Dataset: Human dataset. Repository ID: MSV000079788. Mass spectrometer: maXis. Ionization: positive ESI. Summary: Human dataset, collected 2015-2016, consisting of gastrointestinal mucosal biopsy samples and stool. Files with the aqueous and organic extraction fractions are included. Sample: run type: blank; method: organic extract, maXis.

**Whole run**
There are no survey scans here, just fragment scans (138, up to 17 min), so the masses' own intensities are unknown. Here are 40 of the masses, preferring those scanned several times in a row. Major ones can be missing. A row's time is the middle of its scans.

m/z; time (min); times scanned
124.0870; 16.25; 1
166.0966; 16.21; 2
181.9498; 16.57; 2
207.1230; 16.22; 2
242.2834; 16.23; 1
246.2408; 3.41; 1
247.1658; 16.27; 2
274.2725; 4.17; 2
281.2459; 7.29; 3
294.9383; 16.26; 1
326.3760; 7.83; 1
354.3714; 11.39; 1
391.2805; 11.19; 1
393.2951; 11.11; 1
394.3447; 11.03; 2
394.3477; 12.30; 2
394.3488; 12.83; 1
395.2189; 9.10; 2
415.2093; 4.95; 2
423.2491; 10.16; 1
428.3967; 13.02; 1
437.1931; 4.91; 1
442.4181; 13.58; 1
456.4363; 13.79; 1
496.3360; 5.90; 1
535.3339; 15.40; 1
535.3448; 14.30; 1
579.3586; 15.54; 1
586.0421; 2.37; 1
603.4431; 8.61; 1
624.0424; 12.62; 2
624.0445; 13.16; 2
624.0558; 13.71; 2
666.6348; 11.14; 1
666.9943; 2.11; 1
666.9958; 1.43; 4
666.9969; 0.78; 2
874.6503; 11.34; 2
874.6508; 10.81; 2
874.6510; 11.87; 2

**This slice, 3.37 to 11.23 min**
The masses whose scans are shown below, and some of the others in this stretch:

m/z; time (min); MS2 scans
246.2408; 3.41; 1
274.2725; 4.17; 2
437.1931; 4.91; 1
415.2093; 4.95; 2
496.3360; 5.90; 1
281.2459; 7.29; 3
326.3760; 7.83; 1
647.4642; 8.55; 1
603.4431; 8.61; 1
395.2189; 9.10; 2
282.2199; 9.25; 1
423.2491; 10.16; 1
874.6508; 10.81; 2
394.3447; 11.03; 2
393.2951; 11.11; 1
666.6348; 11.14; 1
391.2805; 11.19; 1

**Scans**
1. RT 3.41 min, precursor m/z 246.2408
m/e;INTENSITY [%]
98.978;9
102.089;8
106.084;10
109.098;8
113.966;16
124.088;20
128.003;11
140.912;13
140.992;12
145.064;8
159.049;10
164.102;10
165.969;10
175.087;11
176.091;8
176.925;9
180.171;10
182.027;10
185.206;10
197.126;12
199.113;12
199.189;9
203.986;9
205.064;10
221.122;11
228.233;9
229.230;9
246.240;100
Ion formula probably C14H32NO2+. This scan alone may not settle the call. Some main peaks are unassigned, so the spectrum may be mixed.

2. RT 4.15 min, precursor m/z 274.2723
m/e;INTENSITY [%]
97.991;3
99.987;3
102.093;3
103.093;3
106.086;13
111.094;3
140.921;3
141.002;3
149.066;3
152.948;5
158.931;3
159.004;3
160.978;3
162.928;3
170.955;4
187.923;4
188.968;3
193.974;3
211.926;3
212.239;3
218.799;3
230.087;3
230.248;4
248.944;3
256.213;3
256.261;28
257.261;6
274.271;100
Neutral losses: H2O to 256.261. Ion formula probably C16H36NO2+. Confidence 0.85.
Structure candidates, most likely first:
  0.18 Palmitic acid, CCCCCCCCCCCCCCCC(=O)O as [M+NH4]+
  0.03 Lauryldiethanolamine, CCCCCCCCCCCCN(CCO)CCO as [M+H]+
  0.79 other

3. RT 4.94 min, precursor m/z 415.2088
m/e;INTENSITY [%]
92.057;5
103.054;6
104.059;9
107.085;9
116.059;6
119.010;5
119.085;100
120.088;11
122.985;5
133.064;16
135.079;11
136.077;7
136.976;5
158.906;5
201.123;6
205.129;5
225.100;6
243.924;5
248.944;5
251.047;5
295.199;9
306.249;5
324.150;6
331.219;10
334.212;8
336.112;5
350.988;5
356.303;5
Likely formula C22H32O6 ([M+Na]+, ion C22H32NaO6+). Confidence 0.72.

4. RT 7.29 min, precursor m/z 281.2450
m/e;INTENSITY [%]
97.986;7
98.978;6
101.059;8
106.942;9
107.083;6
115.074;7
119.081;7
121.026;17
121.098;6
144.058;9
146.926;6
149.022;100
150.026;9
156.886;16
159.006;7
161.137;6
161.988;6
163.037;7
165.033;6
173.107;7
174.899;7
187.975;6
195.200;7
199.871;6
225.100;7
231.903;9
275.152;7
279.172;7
Ion formula probably C18H33O2+. This scan alone may not settle the call. Some main peaks are unassigned, so the spectrum may be mixed.

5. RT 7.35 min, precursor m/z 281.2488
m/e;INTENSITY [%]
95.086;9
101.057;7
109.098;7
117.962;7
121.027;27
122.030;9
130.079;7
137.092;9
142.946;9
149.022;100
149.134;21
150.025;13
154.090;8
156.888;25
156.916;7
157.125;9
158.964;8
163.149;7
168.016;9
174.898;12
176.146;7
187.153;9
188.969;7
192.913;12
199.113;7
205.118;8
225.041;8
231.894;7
Ion formula probably C18H33O2+. This scan alone may not settle the call. Some main peaks are unassigned, so the spectrum may be mixed.

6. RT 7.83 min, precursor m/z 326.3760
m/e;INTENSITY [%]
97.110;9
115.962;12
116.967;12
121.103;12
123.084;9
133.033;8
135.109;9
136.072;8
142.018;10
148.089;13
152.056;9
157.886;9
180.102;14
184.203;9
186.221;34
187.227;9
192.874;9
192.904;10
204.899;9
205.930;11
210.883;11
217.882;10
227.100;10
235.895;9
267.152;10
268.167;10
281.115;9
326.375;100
Ion formula probably C22H48N+. This scan alone may not settle the call.

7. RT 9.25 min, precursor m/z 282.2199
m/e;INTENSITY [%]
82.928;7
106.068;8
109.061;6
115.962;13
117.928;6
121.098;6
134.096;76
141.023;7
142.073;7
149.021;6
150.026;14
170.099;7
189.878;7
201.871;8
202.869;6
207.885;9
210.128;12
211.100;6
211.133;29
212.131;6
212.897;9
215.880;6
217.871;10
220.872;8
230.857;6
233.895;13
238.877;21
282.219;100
Likely formula C20H27N ([M+H]+, ion C20H28N+). This scan alone may not settle the call. Confidence 0.86.
Structure candidates for C20H27N [M+H]+, most likely first:
  0.36 DBDPA, CC(C)(C)c1ccc(Nc2ccc(C(C)(C)C)cc2)cc1
  0.25 N-phenyl-4-(2,4,4-trimethylpentan-2-yl)aniline, CC(C)(C)CC(C)(C)c1ccc(Nc2ccccc2)cc1
  0.39 other

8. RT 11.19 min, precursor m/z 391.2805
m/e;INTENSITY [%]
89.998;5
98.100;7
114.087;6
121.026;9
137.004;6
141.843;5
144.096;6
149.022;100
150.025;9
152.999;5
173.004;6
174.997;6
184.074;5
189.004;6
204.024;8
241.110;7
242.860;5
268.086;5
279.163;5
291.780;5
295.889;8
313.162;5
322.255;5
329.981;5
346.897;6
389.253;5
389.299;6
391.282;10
Ion formula probably C24H39O4+. This scan alone may not settle the call. Confidence 0.85.

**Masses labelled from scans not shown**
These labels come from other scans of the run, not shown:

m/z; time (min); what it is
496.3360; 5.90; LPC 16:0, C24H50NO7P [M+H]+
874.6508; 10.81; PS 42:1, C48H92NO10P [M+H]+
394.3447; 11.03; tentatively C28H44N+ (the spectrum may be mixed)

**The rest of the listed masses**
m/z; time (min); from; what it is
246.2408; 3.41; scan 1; tentatively C14H32NO2+ (the spectrum may be mixed)
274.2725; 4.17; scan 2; tentatively C16H36NO2+
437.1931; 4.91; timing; probably [M+2Na-H]+ of the molecule that gives 415.2093 (C22H32O6)
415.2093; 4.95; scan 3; probably C22H32O6 [M+Na]+
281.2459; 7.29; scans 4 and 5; tentatively C18H33O2+ (the spectrum may be mixed)
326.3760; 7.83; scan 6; tentatively C22H48N+
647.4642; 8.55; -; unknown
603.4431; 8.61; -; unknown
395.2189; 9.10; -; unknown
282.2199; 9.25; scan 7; probably C20H27N [M+H]+
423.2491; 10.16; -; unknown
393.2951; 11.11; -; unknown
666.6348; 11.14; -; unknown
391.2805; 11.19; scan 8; tentatively C24H39O4+

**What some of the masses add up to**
- At 4.95 min, 2 masses probably come from one molecule, C22H32O6: 415.2093 [M+Na]+ and 437.1931 [M+2Na-H]+.